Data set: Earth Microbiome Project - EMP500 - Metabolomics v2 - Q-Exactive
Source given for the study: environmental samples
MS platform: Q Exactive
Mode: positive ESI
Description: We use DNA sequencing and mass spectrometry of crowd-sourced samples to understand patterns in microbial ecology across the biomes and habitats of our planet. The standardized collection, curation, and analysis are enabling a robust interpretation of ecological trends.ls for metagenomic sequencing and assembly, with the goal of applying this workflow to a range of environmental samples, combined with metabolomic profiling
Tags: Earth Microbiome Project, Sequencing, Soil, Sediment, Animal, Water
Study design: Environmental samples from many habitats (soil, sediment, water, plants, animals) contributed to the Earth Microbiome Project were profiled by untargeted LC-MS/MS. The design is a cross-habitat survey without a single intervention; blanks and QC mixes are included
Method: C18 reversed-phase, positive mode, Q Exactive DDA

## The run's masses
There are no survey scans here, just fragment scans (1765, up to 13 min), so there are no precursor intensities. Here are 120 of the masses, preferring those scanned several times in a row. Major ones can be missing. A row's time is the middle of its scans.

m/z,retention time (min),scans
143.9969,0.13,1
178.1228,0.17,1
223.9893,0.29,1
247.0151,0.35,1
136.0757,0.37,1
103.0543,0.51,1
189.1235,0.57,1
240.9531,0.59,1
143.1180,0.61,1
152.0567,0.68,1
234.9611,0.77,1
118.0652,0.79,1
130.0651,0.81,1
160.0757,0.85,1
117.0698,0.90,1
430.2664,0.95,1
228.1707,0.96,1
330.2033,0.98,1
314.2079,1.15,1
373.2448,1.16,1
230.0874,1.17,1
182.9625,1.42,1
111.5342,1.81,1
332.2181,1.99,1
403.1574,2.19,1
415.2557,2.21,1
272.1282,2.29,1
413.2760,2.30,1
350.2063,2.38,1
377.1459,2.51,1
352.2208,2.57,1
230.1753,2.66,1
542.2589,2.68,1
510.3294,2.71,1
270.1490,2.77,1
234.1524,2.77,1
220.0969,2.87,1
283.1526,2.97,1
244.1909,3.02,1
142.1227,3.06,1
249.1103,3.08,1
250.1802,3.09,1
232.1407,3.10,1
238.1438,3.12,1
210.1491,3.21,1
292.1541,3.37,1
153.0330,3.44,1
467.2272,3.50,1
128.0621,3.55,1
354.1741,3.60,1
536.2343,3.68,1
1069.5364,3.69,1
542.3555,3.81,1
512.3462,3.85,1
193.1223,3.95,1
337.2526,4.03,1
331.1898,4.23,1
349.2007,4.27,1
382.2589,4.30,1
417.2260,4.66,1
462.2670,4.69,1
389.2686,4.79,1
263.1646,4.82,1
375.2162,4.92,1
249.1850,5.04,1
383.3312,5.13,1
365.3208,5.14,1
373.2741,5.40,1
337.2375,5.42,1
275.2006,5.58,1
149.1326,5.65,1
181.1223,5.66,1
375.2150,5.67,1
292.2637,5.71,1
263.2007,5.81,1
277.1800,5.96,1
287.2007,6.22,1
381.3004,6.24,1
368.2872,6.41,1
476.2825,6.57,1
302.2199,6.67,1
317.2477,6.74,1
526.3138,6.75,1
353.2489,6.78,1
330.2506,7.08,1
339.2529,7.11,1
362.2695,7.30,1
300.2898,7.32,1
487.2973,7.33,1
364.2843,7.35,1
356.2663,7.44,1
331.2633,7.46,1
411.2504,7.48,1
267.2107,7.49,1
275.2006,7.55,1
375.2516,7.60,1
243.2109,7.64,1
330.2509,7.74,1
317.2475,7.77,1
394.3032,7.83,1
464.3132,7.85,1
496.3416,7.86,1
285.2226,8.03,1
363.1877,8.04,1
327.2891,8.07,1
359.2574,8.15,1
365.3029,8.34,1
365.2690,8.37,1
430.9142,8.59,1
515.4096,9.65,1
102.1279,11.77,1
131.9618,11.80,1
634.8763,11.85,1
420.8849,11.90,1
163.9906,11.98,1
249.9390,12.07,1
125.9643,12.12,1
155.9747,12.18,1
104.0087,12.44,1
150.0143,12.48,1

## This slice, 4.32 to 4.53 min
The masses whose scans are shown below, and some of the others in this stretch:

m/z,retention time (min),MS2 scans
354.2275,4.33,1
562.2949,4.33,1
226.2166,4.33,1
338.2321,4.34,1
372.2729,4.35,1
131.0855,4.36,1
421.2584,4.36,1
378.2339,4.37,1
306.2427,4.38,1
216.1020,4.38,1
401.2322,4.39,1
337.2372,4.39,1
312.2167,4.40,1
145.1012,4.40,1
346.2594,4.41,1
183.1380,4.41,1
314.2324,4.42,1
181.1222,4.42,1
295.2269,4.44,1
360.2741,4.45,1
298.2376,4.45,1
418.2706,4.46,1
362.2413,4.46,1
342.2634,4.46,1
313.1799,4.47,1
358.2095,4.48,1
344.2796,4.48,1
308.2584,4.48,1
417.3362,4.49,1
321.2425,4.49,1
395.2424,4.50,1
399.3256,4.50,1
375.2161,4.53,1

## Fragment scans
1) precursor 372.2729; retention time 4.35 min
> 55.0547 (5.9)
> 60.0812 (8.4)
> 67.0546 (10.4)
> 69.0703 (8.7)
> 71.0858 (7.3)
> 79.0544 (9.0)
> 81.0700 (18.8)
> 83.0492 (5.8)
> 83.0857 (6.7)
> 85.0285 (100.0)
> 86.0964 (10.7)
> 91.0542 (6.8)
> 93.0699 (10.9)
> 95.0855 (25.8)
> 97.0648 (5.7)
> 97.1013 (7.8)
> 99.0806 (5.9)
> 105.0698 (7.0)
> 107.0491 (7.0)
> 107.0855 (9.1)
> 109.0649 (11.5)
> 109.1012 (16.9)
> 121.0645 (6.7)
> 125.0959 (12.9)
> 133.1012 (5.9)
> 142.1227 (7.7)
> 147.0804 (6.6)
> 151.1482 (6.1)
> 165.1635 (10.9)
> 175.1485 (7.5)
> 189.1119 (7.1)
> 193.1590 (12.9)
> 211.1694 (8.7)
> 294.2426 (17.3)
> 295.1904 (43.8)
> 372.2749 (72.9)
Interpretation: Fragments are those of a acylcarnitine. Mass fits CAR 13:1;O, C20H37NO5, as [M+H]+. Only the carbons, unsaturation and extra oxygens of the chain are known.
Fragment ions: 55.0547: C4H7+ | 60.0812: C3H10N+ | 67.0546: C5H7+ | 69.0703: C5H9+ | 71.0858: C5H11+ | 79.0544: C6H7+ | 81.0700: C6H9+ | 83.0492: C5H7O+ | 83.0857: C6H11+ | 85.0285: C4H5O2+ | 86.0964: C5H12N+ | 91.0542: C7H7+ | 93.0699: C7H9+ | 95.0855: C7H11+ | 97.0648: C6H9O+ | 97.1013: C7H13+ | 99.0806: C6H11O+ | 105.0698: C8H9+ | 107.0491: C7H7O+ | 107.0855: C8H11+ | 109.0649: C7H9O+ | 109.1012: C8H13+ | 121.0645: C8H9O+ | 125.0959: C8H13O+ | 142.1227: C8H16NO+ | 147.0804: C10H11O+ | 151.1482: C11H19+ | 165.1635: C12H21+ | 175.1485: C13H19+ | 189.1119: C9H17O4+ | 193.1590: C13H21O+ | 211.1694: C13H23O2+ | 294.2426: C18H32NO2+ | 295.1904: C17H27O4+ | 372.2749: C20H38NO5+ precursor

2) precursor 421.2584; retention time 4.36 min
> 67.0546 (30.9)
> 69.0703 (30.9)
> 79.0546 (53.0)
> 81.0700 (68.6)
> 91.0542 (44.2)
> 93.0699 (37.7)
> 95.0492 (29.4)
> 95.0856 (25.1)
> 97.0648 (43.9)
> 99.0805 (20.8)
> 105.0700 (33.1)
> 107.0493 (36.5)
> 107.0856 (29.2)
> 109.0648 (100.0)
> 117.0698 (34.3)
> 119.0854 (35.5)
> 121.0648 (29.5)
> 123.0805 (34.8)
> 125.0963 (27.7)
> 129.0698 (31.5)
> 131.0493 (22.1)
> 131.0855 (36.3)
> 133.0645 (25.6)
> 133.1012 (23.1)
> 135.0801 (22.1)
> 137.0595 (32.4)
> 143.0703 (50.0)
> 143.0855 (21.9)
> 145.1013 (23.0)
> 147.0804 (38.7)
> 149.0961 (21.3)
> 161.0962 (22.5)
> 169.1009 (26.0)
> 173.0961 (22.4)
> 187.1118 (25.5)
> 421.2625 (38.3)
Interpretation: By mass alone: 169.1009 C13H13+, 149.0961 C10H13O+, 145.1013 C11H13+, 143.0855 C11H11+, 143.0703 C7H11O3+, 135.0801 C9H11O+, 129.0698 C10H9+, 125.0963 C8H13O+, 123.0805 C8H11O+, 121.0648 C8H9O+, 119.0854 C9H11+, 117.0698 C9H9+, 109.0648 C7H9O+, 107.0856 C8H11+, 107.0493 C7H7O+, 105.0700 C8H9+, 99.0805 C6H11O+, 97.0648 C6H9O+, 95.0856 C7H11+, 95.0492 C6H7O+, 93.0699 C7H9+, 91.0542 C7H7+, 81.0700 C6H9+, 79.0546 C6H7+, 69.0703 C5H9+, 67.0546 C5H7+. Possible markers: 91.0542 (benzyl or tropylium).

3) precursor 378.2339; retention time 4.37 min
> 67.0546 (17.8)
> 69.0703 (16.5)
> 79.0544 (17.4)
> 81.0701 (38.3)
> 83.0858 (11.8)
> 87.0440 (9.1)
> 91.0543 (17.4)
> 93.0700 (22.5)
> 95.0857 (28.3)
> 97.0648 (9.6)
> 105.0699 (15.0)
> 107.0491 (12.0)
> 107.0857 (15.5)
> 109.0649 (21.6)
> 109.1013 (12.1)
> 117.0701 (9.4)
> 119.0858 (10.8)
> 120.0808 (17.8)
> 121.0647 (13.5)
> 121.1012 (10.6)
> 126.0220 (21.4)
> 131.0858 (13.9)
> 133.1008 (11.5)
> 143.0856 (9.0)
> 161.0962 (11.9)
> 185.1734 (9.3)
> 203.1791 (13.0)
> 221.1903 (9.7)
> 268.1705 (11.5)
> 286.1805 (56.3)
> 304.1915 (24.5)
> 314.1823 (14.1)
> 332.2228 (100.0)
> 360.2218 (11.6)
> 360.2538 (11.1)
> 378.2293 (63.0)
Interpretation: By mass alone: 143.0856 C11H11+, 121.1012 C9H13+, 121.0647 C8H9O+, 120.0808 C8H10N+, 119.0858 C9H11+, 117.0701 C9H9+, 109.1013 C8H13+, 109.0649 C7H9O+, 107.0857 C8H11+, 107.0491 C7H7O+, 105.0699 C8H9+, 97.0648 C6H9O+, 95.0857 C7H11+, 93.0700 C7H9+, 91.0543 C7H7+, 87.0440 C4H7O2+, 83.0858 C6H11+, 81.0701 C6H9+, 79.0544 C6H7+, 69.0703 C5H9+, 67.0546 C5H7+. Possible markers: 120.0808 (phenylalanine immonium), 91.0543 (benzyl or tropylium).

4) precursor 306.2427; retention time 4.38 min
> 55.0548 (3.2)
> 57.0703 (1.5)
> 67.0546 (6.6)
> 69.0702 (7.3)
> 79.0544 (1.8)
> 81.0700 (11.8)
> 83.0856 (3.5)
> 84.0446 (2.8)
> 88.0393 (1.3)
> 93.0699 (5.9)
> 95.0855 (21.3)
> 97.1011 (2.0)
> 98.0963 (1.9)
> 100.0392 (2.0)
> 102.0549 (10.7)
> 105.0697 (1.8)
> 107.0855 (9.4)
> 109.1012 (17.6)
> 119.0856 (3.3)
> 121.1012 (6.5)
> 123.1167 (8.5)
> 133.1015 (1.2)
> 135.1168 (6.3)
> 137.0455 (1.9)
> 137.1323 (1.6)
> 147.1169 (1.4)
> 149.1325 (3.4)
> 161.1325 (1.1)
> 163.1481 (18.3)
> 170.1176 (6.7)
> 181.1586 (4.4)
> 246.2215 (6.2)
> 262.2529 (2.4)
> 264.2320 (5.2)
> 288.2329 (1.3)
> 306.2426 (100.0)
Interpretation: Ion formula C19H32NO2+; adduct and structure open.
Fragment ions: 55.0548: C4H7+ | 57.0703: C4H9+ | 67.0546: C5H7+ | 69.0702: C5H9+ | 79.0544: C6H7+ | 81.0700: C6H9+ | 83.0856: C6H11+ | 84.0446: C4H6NO+ | 88.0393: C3H6NO2+ | 93.0699: C7H9+ | 95.0855: C7H11+ | 97.1011: C7H13+ | 98.0963: C6H12N+ | 100.0392: C4H6NO2+ | 102.0549: C4H8NO2+ | 105.0697: C8H9+ | 107.0855: C8H11+ | 109.1012: C8H13+ | 119.0856: C9H11+ | 121.1012: C9H13+ | 123.1167: C9H15+ | 135.1168: C10H15+ | 137.1323: C10H17+ | 147.1169: C11H15+ | 149.1325: C11H17+ | 161.1325: C12H17+ | 163.1481: C12H19+ | 170.1176: C9H16NO2+ | 181.1586: C12H21O+ | 246.2215: C17H28N+ | 262.2529: C18H32N+ | 264.2320: C17H30NO+ | 288.2329: C19H30NO+ | 306.2426: C19H32NO2+ precursor

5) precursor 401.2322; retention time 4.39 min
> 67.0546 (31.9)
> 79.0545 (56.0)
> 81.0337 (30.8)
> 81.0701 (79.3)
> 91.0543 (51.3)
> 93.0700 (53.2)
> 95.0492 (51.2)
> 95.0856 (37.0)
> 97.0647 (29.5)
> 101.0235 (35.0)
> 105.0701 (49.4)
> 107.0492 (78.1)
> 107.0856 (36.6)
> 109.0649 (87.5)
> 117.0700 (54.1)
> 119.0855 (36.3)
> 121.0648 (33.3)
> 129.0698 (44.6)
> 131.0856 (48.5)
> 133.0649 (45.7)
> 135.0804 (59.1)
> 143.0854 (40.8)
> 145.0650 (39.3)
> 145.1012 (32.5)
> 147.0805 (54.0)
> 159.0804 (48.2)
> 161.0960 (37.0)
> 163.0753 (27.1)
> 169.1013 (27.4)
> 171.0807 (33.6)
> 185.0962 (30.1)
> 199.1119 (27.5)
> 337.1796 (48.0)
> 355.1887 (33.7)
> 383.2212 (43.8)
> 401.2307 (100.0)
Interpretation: Ion formula C24H33O5+; adduct and structure open.
Fragment ions: 67.0546: C5H7+ | 79.0545: C6H7+ | 81.0337: C5H5O+ | 81.0701: C6H9+ | 91.0543: C7H7+ | 93.0700: C7H9+ | 95.0492: C6H7O+ | 95.0856: C7H11+ | 97.0647: C6H9O+ | 101.0235: C4H5O3+ | 105.0701: C8H9+ | 107.0492: C7H7O+ | 107.0856: C8H11+ | 109.0649: C7H9O+ | 117.0700: C9H9+ | 119.0855: C9H11+ | 121.0648: C8H9O+ | 129.0698: C10H9+ | 133.0649: C9H9O+ | 135.0804: C9H11O+ | 143.0854: C11H11+ | 145.0650: C10H9O+ | 145.1012: C11H13+ | 147.0805: C10H11O+ | 159.0804: C11H11O+ | 161.0960: C11H13O+ | 163.0753: C10H11O2+ | 169.1013: C13H13+ | 171.0807: C12H11O+ | 185.0962: C13H13O+ | 199.1119: C14H15O+ | 337.1796: C22H25O3+ | 383.2212: C24H31O4+ | 401.2307: C24H33O5+ precursor

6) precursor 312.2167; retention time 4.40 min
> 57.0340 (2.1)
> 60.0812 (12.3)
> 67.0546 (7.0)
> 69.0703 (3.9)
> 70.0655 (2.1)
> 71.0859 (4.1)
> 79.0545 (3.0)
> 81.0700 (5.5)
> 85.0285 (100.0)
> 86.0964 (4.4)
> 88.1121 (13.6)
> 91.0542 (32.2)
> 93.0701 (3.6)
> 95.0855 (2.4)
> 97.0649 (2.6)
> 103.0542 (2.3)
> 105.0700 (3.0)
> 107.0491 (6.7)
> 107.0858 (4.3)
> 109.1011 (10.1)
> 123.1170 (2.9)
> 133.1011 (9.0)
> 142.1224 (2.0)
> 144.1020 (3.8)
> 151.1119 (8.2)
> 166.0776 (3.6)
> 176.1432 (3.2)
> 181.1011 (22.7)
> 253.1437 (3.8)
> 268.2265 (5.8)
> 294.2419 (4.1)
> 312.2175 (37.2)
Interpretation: Fragments are those of a acylcarnitine. Mass fits CAR 10:2, C17H29NO4, as [M+H]+.
Fragment ions: 60.0812: C3H10N+ | 67.0546: C5H7+ | 71.0859: C5H11+ | 81.0700: C6H9+ | 85.0285: C4H5O2+ | 86.0964: C5H12N+ | 88.1121: C5H14N+ | 91.0542: C7H7+ | 107.0491: C7H7O+ | 107.0858: C8H11+ | 109.1011: C8H13+ | 151.1119: C10H15O+ | 181.1011: C14H13+ | 268.2265: C16H30NO2+ | 312.2175: C17H30NO4+ precursor

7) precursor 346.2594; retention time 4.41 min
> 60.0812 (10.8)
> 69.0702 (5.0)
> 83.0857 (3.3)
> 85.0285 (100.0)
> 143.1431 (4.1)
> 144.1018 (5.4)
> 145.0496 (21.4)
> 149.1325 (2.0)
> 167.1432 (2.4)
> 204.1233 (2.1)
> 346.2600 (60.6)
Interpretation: [M+H]+ of CAR 11:0;O, C18H35NO5 (rule-based lipid annotation).
Fragment ions: 60.0812: C3H10N+ | 69.0702: C5H9+ | 85.0285: C4H5O2+ | 143.1431: C9H19O+ | 144.1018: C7H14NO2+ | 145.0496: C6H9O4+ | 346.2600: C18H36NO5+ precursor

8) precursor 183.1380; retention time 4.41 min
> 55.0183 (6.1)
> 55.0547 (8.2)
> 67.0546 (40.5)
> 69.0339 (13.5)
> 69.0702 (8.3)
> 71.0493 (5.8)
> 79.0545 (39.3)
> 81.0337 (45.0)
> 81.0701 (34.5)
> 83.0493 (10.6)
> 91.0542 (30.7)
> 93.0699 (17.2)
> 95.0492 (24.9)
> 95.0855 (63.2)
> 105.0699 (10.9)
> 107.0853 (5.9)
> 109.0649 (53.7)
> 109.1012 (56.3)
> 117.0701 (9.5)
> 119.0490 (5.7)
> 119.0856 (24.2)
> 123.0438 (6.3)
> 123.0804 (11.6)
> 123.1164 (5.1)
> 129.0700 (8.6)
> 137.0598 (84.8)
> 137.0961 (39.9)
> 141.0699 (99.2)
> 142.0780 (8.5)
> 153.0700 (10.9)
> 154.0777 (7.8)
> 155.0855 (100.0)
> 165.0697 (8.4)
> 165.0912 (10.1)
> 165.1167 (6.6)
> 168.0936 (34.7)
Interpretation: Ion formula C11H19O2+; adduct and structure open.
Possible structures for C11H18O2 [M+H]+ (probability): 6-(3-hexenyl)tetrahydro-2H-pyran-2-one, CCC=CCCC1CCCC(=O)O1: 0.25 | 5-(but-3-en-1-yl)-3-propyldihydrofuran-2(3H)-one, C=CCCC1CC(CCC)C(=O)O1: 0.09 | 4-Hydroxy-4-methyl-7-decenoic acid gamma-lactone, CCC=CCCC1(C)CCC(=O)O1: 0.06 | something else: 0.60
Fragment ions: 55.0183: C3H3O+ | 55.0547: C4H7+ | 67.0546: C5H7+ | 69.0339: C4H5O+ | 69.0702: C5H9+ | 71.0493: C4H7O+ | 79.0545: C6H7+ | 81.0337: C5H5O+ | 81.0701: C6H9+ | 83.0493: C5H7O+ | 91.0542: C7H7+ | 93.0699: C7H9+ | 95.0492: C6H7O+ | 95.0855: C7H11+ | 105.0699: C8H9+ | 107.0853: C8H11+ | 109.0649: C7H9O+ | 109.1012: C8H13+ | 117.0701: C9H9+ | 119.0856: C9H11+ | 123.0804: C8H11O+ | 123.1164: C9H15+ | 137.0961: C9H13O+

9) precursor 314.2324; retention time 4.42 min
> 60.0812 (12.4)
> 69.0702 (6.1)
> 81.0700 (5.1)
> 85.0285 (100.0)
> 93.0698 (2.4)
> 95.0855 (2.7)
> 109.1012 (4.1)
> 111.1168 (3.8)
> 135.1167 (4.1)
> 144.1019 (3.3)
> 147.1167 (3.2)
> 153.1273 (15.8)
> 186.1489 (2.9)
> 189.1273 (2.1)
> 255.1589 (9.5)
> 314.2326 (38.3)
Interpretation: Fragments are those of a acylcarnitine. Mass fits CAR 10:1, C17H31NO4, as [M+H]+. The chain is known only by its carbons and double bonds.
Fragment ions: 60.0812: C3H10N+ | 69.0702: C5H9+ | 81.0700: C6H9+ | 85.0285: C4H5O2+ | 109.1012: C8H13+ | 135.1167: C10H15+ | 153.1273: C10H17O+ | 255.1589: C14H23O4+ | 314.2326: C17H32NO4+ precursor

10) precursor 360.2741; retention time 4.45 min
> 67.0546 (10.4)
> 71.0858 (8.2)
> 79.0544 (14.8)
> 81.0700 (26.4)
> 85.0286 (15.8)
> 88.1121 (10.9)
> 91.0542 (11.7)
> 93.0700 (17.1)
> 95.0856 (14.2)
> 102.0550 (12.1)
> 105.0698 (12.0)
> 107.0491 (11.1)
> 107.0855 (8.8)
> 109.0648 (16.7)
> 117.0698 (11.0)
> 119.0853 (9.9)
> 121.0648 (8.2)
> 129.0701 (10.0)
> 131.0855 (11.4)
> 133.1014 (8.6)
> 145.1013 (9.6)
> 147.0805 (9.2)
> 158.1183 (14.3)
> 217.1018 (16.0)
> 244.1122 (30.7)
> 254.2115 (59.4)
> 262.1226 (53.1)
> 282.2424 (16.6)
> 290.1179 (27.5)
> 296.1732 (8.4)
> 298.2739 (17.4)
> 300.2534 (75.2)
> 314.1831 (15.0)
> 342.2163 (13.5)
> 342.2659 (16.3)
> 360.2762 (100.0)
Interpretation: Tentative composition C19H38NO5+.
Fragment ions: 67.0546: C5H7+ | 71.0858: C5H11+ | 79.0544: C6H7+ | 81.0700: C6H9+ | 85.0286: C4H5O2+ | 88.1121: C5H14N+ | 91.0542: C7H7+ | 93.0700: C7H9+ | 95.0856: C7H11+ | 102.0550: C4H8NO2+ | 105.0698: C8H9+ | 107.0491: C7H7O+ | 107.0855: C8H11+ | 109.0648: C7H9O+ | 117.0698: C9H9+ | 119.0853: C9H11+ | 121.0648: C8H9O+ | 129.0701: C10H9+ | 145.1013: C11H13+ | 147.0805: C10H11O+ | 158.1183: C8H16NO2+ | 254.2115: C15H28NO2+ | 282.2424: C17H32NO2+ | 298.2739: C18H36NO2+ | 300.2534: C17H34NO3+ | 360.2762: C19H38NO5+ precursor

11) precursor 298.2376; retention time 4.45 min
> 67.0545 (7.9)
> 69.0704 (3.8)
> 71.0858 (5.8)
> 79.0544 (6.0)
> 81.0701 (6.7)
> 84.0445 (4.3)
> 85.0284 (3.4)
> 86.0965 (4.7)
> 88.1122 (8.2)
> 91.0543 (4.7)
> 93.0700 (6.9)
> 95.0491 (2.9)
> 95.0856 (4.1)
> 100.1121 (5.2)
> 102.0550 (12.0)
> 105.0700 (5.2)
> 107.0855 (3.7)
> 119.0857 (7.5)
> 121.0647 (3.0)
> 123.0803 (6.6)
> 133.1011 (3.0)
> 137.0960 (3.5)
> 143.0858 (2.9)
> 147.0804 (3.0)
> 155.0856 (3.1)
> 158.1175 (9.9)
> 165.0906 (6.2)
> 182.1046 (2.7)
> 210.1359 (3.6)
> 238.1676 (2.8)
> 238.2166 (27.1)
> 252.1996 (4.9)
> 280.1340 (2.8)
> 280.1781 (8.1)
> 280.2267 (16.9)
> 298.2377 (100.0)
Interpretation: Ion formula C17H32NO3+; adduct and structure open.
Fragment ions: 67.0545: C5H7+ | 69.0704: C5H9+ | 71.0858: C5H11+ | 79.0544: C6H7+ | 81.0701: C6H9+ | 84.0445: C4H6NO+ | 85.0284: C4H5O2+ | 86.0965: C5H12N+ | 88.1122: C5H14N+ | 91.0543: C7H7+ | 93.0700: C7H9+ | 95.0491: C6H7O+ | 95.0856: C7H11+ | 100.1121: C6H14N+ | 102.0550: C4H8NO2+ | 105.0700: C8H9+ | 107.0855: C8H11+ | 119.0857: C9H11+ | 121.0647: C8H9O+ | 123.0803: C8H11O+ | 137.0960: C9H13O+ | 143.0858: C11H11+ | 147.0804: C10H11O+ | 155.0856: C12H11+ | 158.1175: C8H16NO2+ | 238.2166: C15H28NO+ | 280.2267: C17H30NO2+ | 298.2377: C17H32NO3+ precursor

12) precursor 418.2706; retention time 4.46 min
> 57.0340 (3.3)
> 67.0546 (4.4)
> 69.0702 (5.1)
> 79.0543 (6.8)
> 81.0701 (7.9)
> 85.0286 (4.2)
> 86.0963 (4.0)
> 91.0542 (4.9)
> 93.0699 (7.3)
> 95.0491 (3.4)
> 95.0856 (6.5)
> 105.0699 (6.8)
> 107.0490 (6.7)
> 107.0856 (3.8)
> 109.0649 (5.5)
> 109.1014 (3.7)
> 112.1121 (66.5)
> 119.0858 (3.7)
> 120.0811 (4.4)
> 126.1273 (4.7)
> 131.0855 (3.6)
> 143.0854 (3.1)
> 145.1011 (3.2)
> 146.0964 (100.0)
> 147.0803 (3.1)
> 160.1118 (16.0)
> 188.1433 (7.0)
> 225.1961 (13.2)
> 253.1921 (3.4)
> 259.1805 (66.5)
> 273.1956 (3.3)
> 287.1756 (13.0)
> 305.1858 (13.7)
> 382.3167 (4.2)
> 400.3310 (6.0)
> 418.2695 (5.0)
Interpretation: Tentative composition C23H36N3O4+.
Fragment ions: 67.0546: C5H7+ | 69.0702: C5H9+ | 79.0543: C6H7+ | 81.0701: C6H9+ | 85.0286: C4H5O2+ | 91.0542: C7H7+ | 93.0699: C7H9+ | 95.0856: C7H11+ | 105.0699: C8H9+ | 107.0490: C7H7O+ | 109.0649: C7H9O+ | 112.1121: C7H14N+ | 120.0811: C8H10N+ | 126.1273: C8H16N+ | 146.0964: C10H12N+ | 160.1118: C11H14N+ | 188.1433: C13H18N+ | 225.1961: C13H25N2O+ | 259.1805: C16H23N2O+ | 287.1756: C17H23N2O2+ | 305.1858: C17H25N2O3+ | 418.2695: C23H36N3O4+ precursor

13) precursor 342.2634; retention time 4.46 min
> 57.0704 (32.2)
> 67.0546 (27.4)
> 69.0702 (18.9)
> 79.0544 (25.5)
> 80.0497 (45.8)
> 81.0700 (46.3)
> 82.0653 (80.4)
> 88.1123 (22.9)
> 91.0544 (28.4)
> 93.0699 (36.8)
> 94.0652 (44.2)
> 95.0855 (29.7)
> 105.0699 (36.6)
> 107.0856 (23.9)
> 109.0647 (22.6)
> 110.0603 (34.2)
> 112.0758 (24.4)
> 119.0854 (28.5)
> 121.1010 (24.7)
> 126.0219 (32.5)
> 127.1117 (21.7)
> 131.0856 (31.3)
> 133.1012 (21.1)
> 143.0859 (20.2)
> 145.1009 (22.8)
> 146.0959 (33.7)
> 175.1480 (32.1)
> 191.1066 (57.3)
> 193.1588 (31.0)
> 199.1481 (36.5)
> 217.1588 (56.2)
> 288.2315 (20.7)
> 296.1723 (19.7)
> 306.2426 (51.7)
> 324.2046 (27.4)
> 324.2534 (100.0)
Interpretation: Tentative composition C19H36NO4+.
Fragment ions: 57.0704: C4H9+ | 67.0546: C5H7+ | 69.0702: C5H9+ | 79.0544: C6H7+ | 80.0497: C5H6N+ | 81.0700: C6H9+ | 82.0653: C5H8N+ | 88.1123: C5H14N+ | 91.0544: C7H7+ | 93.0699: C7H9+ | 94.0652: C6H8N+ | 95.0855: C7H11+ | 105.0699: C8H9+ | 107.0856: C8H11+ | 109.0647: C7H9O+ | 110.0603: C6H8NO+ | 112.0758: C6H10NO+ | 119.0854: C9H11+ | 121.1010: C9H13+ | 127.1117: C8H15O+ | 143.0859: C11H11+ | 145.1009: C11H13+ | 146.0959: C10H12N+ | 175.1480: C13H19+ | 193.1588: C13H21O+ | 288.2315: C19H30NO+ | 306.2426: C19H32NO2+ | 324.2534: C19H34NO3+

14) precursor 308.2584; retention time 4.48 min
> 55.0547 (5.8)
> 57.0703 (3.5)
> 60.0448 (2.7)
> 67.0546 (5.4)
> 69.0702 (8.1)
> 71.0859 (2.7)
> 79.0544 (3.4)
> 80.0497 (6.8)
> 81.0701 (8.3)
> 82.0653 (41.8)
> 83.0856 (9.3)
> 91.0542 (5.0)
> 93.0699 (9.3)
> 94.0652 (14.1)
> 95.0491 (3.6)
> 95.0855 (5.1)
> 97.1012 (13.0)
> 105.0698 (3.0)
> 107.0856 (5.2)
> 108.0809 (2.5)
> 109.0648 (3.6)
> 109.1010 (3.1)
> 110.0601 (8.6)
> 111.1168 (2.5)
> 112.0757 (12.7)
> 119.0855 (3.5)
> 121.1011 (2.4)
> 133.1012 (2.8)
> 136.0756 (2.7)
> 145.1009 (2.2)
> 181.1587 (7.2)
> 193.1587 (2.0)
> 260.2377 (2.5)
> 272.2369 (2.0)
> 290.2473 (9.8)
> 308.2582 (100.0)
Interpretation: Ion formula C19H34NO2+; adduct and structure open.
Fragment ions: 55.0547: C4H7+ | 57.0703: C4H9+ | 60.0448: C2H6NO+ | 67.0546: C5H7+ | 69.0702: C5H9+ | 71.0859: C5H11+ | 79.0544: C6H7+ | 80.0497: C5H6N+ | 81.0701: C6H9+ | 82.0653: C5H8N+ | 83.0856: C6H11+ | 91.0542: C7H7+ | 93.0699: C7H9+ | 94.0652: C6H8N+ | 95.0491: C6H7O+ | 95.0855: C7H11+ | 97.1012: C7H13+ | 105.0698: C8H9+ | 107.0856: C8H11+ | 108.0809: C7H10N+ | 109.0648: C7H9O+ | 109.1010: C8H13+ | 110.0601: C6H8NO+ | 111.1168: C8H15+ | 112.0757: C6H10NO+ | 119.0855: C9H11+ | 121.1011: C9H13+ | 136.0756: C8H10NO+ | 145.1009: C11H13+ | 181.1587: C12H21O+ | 193.1587: C13H21O+ | 260.2377: C18H30N+ | 272.2369: C19H30N+ | 290.2473: C19H32NO+ | 308.2582: C19H34NO2+ precursor

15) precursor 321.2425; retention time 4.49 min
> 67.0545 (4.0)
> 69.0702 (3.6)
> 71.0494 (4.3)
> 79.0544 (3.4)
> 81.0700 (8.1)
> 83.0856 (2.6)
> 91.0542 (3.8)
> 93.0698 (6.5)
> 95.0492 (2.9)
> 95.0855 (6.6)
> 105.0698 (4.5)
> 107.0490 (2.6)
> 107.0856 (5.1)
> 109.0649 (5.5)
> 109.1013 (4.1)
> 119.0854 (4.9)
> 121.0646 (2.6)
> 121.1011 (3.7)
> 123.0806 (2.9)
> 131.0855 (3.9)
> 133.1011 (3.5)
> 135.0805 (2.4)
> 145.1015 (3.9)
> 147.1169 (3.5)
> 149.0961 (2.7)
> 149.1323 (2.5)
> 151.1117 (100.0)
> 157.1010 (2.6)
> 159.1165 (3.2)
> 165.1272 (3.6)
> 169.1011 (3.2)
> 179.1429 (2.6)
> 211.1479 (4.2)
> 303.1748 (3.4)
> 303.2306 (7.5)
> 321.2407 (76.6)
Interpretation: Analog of FA 18:3;O; mass difference +26.0157, +C2H2. (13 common, 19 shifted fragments) Likely C20H32O3, observed as [M+H]+. Treat the relationship as a lead only.
Fragment ions: 67.0545: C5H7+ | 69.0702: C5H9+ | 79.0544: C6H7+ | 81.0700: C6H9+ | 83.0856: C6H11+ | 91.0542: C7H7+ | 93.0698: C7H9+ | 95.0492: C6H7O+ | 95.0855: C7H11+ | 105.0698: C8H9+ | 107.0490: C7H7O+ | 107.0856: C8H11+ | 109.0649: C7H9O+ | 109.1013: C8H13+ | 119.0854: C9H11+ | 121.0646: C8H9O+ | 121.1011: C9H13+ | 123.0806: C8H11O+ | 135.0805: C9H11O+ | 145.1015: C11H13+ | 147.1169: C11H15+ | 149.0961: C10H13O+ | 149.1323: C11H17+ | 151.1117: C10H15O+ | 157.1010: C12H13+ | 159.1165: C12H15+ | 165.1272: C11H17O+ | 179.1429: C12H19O+ | 321.2407: C20H33O3+ precursor

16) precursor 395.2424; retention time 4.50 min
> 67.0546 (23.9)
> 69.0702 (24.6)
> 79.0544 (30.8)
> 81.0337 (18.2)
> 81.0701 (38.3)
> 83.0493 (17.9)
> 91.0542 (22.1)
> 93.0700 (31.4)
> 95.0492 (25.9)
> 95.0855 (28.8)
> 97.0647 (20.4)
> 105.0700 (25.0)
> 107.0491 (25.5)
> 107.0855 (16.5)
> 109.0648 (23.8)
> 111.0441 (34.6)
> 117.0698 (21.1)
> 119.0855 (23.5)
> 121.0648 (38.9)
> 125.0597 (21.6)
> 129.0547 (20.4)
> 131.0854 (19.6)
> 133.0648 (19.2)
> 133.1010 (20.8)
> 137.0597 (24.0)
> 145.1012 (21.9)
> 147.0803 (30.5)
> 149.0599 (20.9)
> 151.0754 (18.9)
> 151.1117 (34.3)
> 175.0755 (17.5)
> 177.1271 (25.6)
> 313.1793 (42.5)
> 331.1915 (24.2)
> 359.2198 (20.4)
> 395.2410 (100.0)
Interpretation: Ion formula C22H35O6+; adduct and structure open.
Fragment ions: 67.0546: C5H7+ | 69.0702: C5H9+ | 79.0544: C6H7+ | 81.0337: C5H5O+ | 81.0701: C6H9+ | 83.0493: C5H7O+ | 91.0542: C7H7+ | 93.0700: C7H9+ | 95.0492: C6H7O+ | 95.0855: C7H11+ | 97.0647: C6H9O+ | 105.0700: C8H9+ | 107.0491: C7H7O+ | 107.0855: C8H11+ | 109.0648: C7H9O+ | 111.0441: C6H7O2+ | 117.0698: C9H9+ | 119.0855: C9H11+ | 121.0648: C8H9O+ | 125.0597: C7H9O2+ | 129.0547: C6H9O3+ | 133.0648: C9H9O+ | 137.0597: C8H9O2+ | 145.1012: C11H13+ | 147.0803: C10H11O+ | 149.0599: C9H9O2+ | 151.0754: C9H11O2+ | 151.1117: C10H15O+ | 175.0755: C11H11O2+ | 177.1271: C12H17O+ | 313.1793: C20H25O3+ | 331.1915: C20H27O4+ | 395.2410: C22H35O6+ precursor

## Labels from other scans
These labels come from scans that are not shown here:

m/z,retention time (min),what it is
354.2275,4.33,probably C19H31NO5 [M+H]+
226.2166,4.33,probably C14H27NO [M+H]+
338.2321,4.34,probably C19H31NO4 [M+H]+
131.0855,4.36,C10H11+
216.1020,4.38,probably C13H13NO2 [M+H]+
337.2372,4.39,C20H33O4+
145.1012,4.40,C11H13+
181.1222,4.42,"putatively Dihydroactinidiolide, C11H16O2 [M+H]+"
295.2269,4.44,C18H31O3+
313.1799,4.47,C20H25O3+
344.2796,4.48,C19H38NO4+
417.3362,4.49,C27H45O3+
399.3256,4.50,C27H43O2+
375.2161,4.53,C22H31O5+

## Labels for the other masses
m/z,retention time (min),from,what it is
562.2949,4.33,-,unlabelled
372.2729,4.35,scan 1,"CAR 13:1;O, C20H37NO5 [M+H]+"
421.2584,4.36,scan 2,unlabelled
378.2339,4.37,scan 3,unlabelled
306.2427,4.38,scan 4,C19H32NO2+
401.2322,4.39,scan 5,C24H33O5+
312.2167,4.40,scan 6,"CAR 10:2, C17H29NO4 [M+H]+"
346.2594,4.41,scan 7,"CAR 11:0;O, C18H35NO5 [M+H]+"
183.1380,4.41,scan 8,C11H19O2+
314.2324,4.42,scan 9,"CAR 10:1, C17H31NO4 [M+H]+"
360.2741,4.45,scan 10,tentatively C19H38NO5+
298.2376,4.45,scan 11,C17H32NO3+
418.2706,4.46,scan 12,tentatively C23H36N3O4+
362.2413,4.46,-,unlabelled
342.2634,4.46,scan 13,tentatively C19H36NO4+
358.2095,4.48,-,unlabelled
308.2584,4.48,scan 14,C19H34NO2+
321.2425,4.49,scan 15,probably C20H32O3 [M+H]+
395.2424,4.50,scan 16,C22H35O6+